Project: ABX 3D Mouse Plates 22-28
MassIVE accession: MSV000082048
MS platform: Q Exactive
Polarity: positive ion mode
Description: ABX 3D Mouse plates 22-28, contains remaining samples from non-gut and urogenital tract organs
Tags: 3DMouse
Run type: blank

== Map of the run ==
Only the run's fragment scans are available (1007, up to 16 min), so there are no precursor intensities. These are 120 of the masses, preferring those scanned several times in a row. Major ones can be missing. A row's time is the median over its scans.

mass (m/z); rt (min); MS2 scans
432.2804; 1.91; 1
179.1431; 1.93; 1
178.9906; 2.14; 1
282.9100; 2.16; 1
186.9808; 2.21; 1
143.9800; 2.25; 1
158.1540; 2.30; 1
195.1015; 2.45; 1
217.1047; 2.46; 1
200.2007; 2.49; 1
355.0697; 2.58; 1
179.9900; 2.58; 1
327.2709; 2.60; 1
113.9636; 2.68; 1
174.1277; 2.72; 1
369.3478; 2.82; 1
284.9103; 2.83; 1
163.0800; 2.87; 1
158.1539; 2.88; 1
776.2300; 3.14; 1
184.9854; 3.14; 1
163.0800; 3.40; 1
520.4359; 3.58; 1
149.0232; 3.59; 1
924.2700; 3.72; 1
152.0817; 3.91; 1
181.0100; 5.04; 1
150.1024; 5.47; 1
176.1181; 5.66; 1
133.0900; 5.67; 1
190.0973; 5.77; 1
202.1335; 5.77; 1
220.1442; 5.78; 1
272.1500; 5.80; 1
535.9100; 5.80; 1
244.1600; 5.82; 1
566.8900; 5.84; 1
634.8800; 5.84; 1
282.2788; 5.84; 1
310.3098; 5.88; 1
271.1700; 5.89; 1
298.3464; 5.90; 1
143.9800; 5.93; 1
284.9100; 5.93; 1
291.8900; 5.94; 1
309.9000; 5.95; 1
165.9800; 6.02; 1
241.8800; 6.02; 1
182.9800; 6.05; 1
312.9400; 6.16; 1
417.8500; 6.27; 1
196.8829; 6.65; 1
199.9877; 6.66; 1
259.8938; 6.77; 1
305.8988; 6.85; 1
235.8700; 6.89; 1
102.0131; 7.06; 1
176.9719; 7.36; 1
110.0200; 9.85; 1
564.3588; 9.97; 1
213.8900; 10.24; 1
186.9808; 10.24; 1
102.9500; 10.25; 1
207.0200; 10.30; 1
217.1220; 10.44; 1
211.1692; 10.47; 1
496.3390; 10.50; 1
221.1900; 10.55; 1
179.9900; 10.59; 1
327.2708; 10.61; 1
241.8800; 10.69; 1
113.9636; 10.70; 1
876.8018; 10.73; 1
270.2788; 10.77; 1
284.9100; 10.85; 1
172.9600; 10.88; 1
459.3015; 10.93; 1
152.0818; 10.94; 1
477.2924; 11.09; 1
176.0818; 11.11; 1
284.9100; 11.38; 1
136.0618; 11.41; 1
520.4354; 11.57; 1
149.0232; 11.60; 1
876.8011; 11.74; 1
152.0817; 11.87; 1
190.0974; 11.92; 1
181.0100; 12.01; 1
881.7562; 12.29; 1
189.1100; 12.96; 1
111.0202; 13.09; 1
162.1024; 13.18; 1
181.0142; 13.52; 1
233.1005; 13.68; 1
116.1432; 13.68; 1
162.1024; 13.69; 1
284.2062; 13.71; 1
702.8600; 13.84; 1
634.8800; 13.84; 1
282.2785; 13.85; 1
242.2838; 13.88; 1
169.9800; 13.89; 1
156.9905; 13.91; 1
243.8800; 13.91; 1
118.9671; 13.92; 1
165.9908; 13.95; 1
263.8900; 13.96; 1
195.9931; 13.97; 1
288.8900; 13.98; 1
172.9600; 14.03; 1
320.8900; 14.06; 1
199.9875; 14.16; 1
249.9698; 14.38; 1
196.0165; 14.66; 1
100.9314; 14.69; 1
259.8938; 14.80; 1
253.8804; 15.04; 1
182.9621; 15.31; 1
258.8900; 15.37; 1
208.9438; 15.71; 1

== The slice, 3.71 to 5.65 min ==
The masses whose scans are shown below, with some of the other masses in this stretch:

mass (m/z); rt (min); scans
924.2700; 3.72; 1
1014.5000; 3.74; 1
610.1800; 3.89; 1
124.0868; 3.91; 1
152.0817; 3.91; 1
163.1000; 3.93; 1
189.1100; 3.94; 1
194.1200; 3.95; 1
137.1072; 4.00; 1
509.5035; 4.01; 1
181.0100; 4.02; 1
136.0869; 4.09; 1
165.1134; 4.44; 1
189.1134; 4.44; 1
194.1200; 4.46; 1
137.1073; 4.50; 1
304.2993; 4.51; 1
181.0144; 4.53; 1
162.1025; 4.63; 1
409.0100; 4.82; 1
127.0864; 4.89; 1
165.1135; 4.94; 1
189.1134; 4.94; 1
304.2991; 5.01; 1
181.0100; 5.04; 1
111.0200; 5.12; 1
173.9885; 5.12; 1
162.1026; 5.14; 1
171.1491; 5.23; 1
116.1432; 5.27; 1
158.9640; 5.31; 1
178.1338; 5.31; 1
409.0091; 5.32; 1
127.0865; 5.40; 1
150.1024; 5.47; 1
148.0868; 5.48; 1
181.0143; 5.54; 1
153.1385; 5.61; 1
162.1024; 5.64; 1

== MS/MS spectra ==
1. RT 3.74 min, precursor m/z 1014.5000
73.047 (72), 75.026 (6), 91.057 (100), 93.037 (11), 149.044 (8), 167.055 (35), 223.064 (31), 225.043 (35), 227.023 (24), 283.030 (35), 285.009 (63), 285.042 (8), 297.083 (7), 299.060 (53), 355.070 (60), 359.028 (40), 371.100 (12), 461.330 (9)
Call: Likely siloxane background ion.

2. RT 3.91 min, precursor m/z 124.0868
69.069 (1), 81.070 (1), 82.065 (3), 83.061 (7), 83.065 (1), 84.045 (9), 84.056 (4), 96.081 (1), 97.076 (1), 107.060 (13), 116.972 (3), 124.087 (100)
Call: Ion formula C6H10N3+; adduct and structure open. Class: Diazines.
Peak formulas, by exact mass: 69.069 = C5H9+ loss of CHN3; 82.065 = C5H8N+ loss of CH2N2; 83.061 = C4H7N2+ loss of C2H3N; 84.056 = C3H6N3+ loss of C3H4; 97.076 = C5H9N2+ loss of HCN; 107.060 = C6H7N2+ loss of NH3; 124.087 = C6H10N3+ (precursor)

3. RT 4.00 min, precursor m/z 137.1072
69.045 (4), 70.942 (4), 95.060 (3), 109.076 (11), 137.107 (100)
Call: C8H13N2+; most likely C8H12N2 as [M+H]+. No structure assigned.
Chance of each structure for C8H12N2 [M+H]+: 12% 2-Methyl-5-propylpyrazine, CCCc1cnc(C)cn1; 4% 1-ethyl-4-prop-2-enylpyrazole, C=CCc1cnn(CC)c1; 84% something else
Peak formulas, by exact mass: 69.045 = C3H5N2+ loss of C5H8; 95.060 = C5H7N2+ loss of C3H6; 109.076 = C6H9N2+ loss of C2H4; 137.107 = C8H13N2+ (precursor)

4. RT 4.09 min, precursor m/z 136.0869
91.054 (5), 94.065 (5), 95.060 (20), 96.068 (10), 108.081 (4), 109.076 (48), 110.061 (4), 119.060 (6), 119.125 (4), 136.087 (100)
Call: Ion formula C7H10N3+; adduct and structure open.
Peak formulas, by exact mass: 94.065 = C6H8N+ loss of CH2N2; 95.060 = C5H7N2+ loss of C2H3N; 109.076 = C6H9N2+ loss of HCN; 119.060 = C7H7N2+ loss of NH3; 136.087 = C7H10N3+ (precursor)

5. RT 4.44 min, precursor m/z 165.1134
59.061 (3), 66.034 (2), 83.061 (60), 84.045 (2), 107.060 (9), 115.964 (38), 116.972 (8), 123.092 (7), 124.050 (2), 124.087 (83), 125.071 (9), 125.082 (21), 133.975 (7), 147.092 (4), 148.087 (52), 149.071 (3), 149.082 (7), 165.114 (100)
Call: Ion formula C8H13N4+; adduct and structure open.
Peak formulas, by exact mass: 83.061 = C4H7N2+ loss of C4H6N2; 107.060 = C6H7N2+ loss of C2H6N2; 123.092 = C7H11N2+ loss of CH2N2; 124.087 = C6H10N3+ loss of C2H3N; 125.082 = C5H9N4+ loss of C3H4; 148.087 = C8H10N3+ loss of NH3; 149.082 = C7H9N4+ loss of CH4; 165.114 = C8H13N4+ (precursor)

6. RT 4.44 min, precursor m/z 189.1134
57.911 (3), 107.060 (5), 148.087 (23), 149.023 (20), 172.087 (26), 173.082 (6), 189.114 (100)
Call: Ion formula C10H13N4+; adduct and structure open.
Peak formulas, by exact mass: 107.060 = C6H7N2+ loss of C4H6N2; 148.087 = C8H10N3+ loss of C2H3N; 172.087 = C10H10N3+ loss of NH3; 173.082 = C9H9N4+ loss of CH4; 189.114 = C10H13N4+ (precursor)

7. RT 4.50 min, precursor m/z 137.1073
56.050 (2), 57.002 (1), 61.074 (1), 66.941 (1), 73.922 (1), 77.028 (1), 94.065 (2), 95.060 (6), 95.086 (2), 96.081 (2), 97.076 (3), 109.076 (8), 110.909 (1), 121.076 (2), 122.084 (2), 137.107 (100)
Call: Ion formula C8H13N2+; adduct and structure open.
Peak formulas, by exact mass: 56.050 = C3H6N+ loss of C5H7N; 94.065 = C6H8N+ loss of C2H5N; 95.060 = C5H7N2+ loss of C3H6; 95.086 = C7H11+ loss of CH2N2; 96.081 = C6H10N+ loss of C2H3N; 97.076 = C5H9N2+ loss of C3H4; 109.076 = C6H9N2+ loss of C2H4; 121.076 = C7H9N2+ loss of CH4; 122.084 = C7H10N2+•; 137.107 = C8H13N2+ (precursor)

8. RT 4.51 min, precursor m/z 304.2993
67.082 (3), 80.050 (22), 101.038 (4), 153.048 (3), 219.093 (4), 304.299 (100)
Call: Ion formula C21H38N+; adduct and structure open. Class: Pyridines and derivatives.
Peak formulas, by exact mass: 80.050 = C5H6N+; 304.299 = C21H38N+ (precursor)

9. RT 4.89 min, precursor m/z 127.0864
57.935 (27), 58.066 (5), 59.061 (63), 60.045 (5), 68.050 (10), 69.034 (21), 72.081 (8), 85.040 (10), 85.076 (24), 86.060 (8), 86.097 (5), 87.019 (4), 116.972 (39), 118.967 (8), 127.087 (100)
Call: C6H11N2O+; most likely C6H10N2O as [M+H]+. No structure assigned.
Chance of each structure for C6H10N2O [M+H]+: 31% 2,4-dimethyl-4,5-dihydro-1H-pyrimidin-6-one, CC1=NC(C)CC(=O)N1; 3% 2-methyl-1,4,5,6-tetrahydro-1,3-diazepin-7-one, CC1=NCCCC(=O)N1; 66% something else
Peak formulas, by exact mass: 58.066 = C3H8N+ loss of C3H3NO; 59.061 = C2H7N2+ loss of C4H4O; 60.045 = C2H6NO+ loss of C4H5N; 68.050 = C4H6N+ loss of C2H5NO; 69.034 = C4H5O+ loss of C2H6N2; 72.081 = C4H10N+ loss of C2HNO; 85.040 = C3H5N2O+ loss of C3H6; 85.076 = C4H9N2+ loss of C2H2O; 86.060 = C4H8NO+ loss of C2H3N; 127.087 = C6H11N2O+ (precursor)

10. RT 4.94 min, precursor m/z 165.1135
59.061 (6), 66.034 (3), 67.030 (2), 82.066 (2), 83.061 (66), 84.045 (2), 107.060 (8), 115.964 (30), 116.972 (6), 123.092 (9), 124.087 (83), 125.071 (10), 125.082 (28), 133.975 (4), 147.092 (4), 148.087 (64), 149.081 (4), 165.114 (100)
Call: Ion formula C8H13N4+; adduct and structure open.
Peak formulas, by exact mass: 59.061 = C2H7N2+; 83.061 = C4H7N2+ loss of C4H6N2; 107.060 = C6H7N2+ loss of C2H6N2; 123.092 = C7H11N2+ loss of CH2N2; 124.087 = C6H10N3+ loss of C2H3N; 125.082 = C5H9N4+ loss of C3H4; 148.087 = C8H10N3+ loss of NH3; 149.081 = C7H9N4+ loss of CH4; 165.114 = C8H13N4+ (precursor)

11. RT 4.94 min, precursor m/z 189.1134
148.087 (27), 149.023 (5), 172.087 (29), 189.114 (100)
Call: Ion formula C10H13N4+; adduct and structure open.
Peak formulas, by exact mass: 148.087 = C8H10N3+ loss of C2H3N; 172.087 = C10H10N3+ loss of NH3; 189.114 = C10H13N4+ (precursor)

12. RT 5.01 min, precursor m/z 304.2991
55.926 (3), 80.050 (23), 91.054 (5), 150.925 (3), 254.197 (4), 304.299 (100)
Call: Ion formula C21H38N+; adduct and structure open. Class: Pyridines and derivatives.
Peak formulas, by exact mass: 80.050 = C5H6N+; 91.054 = C7H7+; 304.299 = C21H38N+ (precursor)

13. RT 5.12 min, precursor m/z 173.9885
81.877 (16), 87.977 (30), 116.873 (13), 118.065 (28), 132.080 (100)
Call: No confident match or formula.

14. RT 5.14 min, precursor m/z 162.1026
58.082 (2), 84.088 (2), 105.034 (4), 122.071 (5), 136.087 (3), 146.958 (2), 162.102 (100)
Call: Tentative composition C9H12N3+.

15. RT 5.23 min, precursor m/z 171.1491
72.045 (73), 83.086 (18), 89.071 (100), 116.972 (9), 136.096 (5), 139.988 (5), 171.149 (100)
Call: C9H19N2O+; most likely C9H18N2O as [M+H]+. No structure assigned.
Chance of each structure for C9H18N2O [M+H]+: 14% 3-Cyclohexyl-1,1-dimethylurea, CN(C)C(=O)NC1CCCCC1; 86% something else
Peak formulas, by exact mass: 72.045 = C3H6NO+ loss of C6H13N; 83.086 = C6H11+ loss of C3H8N2O; 89.071 = C3H9N2O+ loss of C6H10; 171.149 = C9H19N2O+ (precursor)

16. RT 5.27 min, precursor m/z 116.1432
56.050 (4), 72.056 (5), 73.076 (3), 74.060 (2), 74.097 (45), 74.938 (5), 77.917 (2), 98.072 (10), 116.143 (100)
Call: C7H18N+; most likely C7H17N as [M+H]+. No structure assigned. Class: Organonitrogen compounds.
Peak formulas, by exact mass: 74.097 = C4H12N+ loss of C3H6; 116.143 = C7H18N+ (precursor)

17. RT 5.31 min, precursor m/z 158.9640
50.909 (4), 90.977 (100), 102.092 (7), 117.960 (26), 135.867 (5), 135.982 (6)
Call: Likely salt cluster ion.

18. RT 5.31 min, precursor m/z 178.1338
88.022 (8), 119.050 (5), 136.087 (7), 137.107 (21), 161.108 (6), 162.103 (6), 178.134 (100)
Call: Tentative composition C10H16N3+.
Peak formulas, by exact mass: 136.087 = C7H10N3+ loss of C3H6; 137.107 = C8H13N2+ loss of C2H3N; 161.108 = C10H13N2+ loss of NH3; 162.103 = C9H12N3+ loss of CH4; 178.134 = C10H16N3+ (precursor)

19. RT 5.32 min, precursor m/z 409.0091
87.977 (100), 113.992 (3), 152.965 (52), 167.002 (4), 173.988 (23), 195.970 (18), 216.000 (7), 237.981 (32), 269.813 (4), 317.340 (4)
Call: Likely inorganic or metal-containing ion.

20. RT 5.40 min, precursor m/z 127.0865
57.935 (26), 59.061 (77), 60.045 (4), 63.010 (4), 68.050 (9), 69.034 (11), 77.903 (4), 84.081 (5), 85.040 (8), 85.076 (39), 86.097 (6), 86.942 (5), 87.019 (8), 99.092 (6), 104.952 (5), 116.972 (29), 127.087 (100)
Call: C6H11N2O+; most likely C6H10N2O as [M+H]+. No structure assigned.
Chance of each structure for C6H10N2O [M+H]+: 31% 2,4-dimethyl-4,5-dihydro-1H-pyrimidin-6-one, CC1=NC(C)CC(=O)N1; 3% 2-methyl-1,4,5,6-tetrahydro-1,3-diazepin-7-one, CC1=NCCCC(=O)N1; 66% something else
Peak formulas, by exact mass: 59.061 = C2H7N2+ loss of C4H4O; 60.045 = C2H6NO+ loss of C4H5N; 68.050 = C4H6N+ loss of C2H5NO; 69.034 = C4H5O+ loss of C2H6N2; 84.081 = C5H10N+ loss of HNCO; 85.040 = C3H5N2O+ loss of C3H6; 85.076 = C4H9N2+ loss of C2H2O; 99.092 = C5H11N2+ loss of CO; 127.087 = C6H11N2O+ (precursor)

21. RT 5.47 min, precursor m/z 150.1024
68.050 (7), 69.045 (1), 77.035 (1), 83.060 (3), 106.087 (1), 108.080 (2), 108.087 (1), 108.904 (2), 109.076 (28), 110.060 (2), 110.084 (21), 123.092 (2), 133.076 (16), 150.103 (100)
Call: Ion formula C8H12N3+; adduct and structure open.
Peak formulas, by exact mass: 68.050 = C4H6N+ loss of C4H6N2; 69.045 = C3H5N2+ loss of C5H7N; 83.060 = C4H7N2+ loss of C4H5N; 108.080 = C7H10N+ loss of CH2N2; 109.076 = C6H9N2+ loss of C2H3N; 123.092 = C7H11N2+ loss of HCN; 133.076 = C8H9N2+ loss of NH3; 150.103 = C8H12N3+ (precursor)

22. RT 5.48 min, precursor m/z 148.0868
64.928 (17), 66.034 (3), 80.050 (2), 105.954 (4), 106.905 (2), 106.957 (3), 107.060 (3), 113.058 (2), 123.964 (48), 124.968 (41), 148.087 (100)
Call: Tentative composition C8H10N3+. Some main peaks are unassigned, so the spectrum may be mixed.

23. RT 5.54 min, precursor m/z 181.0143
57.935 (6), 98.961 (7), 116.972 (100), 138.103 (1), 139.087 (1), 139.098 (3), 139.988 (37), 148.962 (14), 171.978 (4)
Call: Likely inorganic or metal-containing ion.

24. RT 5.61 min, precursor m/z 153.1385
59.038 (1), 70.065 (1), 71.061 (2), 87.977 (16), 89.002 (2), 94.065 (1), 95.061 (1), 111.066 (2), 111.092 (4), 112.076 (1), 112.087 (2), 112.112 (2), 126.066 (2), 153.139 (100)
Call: Ion formula C9H17N2+; adduct and structure open. This scan alone may not settle the call.

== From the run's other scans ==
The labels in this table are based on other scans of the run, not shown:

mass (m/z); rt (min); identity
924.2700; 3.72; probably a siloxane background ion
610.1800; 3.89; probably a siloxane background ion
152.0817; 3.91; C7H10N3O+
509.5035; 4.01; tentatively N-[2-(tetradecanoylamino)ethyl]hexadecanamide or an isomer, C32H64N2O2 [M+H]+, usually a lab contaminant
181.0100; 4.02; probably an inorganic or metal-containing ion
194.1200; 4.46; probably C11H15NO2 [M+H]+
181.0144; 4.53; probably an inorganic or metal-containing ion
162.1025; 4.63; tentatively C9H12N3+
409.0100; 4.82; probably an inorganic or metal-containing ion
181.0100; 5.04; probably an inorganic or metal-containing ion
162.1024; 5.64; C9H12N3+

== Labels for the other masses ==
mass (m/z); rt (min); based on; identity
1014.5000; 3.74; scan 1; probably a siloxane background ion
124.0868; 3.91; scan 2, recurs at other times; C6H10N3+ (perhaps background, or a peak's tail)
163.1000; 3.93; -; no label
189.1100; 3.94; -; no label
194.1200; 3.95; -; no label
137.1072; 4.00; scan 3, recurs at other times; probably C8H12N2 [M+H]+ (perhaps background, or a peak's tail)
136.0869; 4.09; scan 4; C7H10N3+
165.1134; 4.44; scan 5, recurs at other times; C8H13N4+ (perhaps background, or a peak's tail)
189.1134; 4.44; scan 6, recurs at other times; C10H13N4+ (perhaps background, or a peak's tail)
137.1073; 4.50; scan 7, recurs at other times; C8H13N2+ (perhaps background, or a peak's tail)
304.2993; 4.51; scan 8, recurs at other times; C21H38N+ (perhaps background, or a peak's tail)
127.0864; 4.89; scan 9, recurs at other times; probably C6H10N2O [M+H]+ (perhaps background, or a peak's tail)
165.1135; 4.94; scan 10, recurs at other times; C8H13N4+ (perhaps background, or a peak's tail)
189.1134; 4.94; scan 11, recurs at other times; C10H13N4+ (perhaps background, or a peak's tail)
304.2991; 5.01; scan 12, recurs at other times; C21H38N+ (perhaps background, or a peak's tail)
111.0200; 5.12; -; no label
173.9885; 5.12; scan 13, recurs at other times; no label (perhaps background, or a peak's tail)
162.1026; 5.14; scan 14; tentatively C9H12N3+
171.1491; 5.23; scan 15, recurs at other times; probably C9H18N2O [M+H]+ (perhaps background, or a peak's tail)
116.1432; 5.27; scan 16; probably C7H17N [M+H]+
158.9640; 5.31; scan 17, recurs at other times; probably a salt cluster ion (perhaps background, or a peak's tail)
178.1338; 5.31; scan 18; tentatively C10H16N3+
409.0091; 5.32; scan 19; probably an inorganic or metal-containing ion
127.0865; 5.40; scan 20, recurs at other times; probably C6H10N2O [M+H]+ (perhaps background, or a peak's tail)
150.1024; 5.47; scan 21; C8H12N3+
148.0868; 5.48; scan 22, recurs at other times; tentatively C8H10N3+ (the spectrum may be mixed) (perhaps background, or a peak's tail)
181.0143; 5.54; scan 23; probably an inorganic or metal-containing ion
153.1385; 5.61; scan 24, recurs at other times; probably C9H17N2+ (perhaps background, or a peak's tail)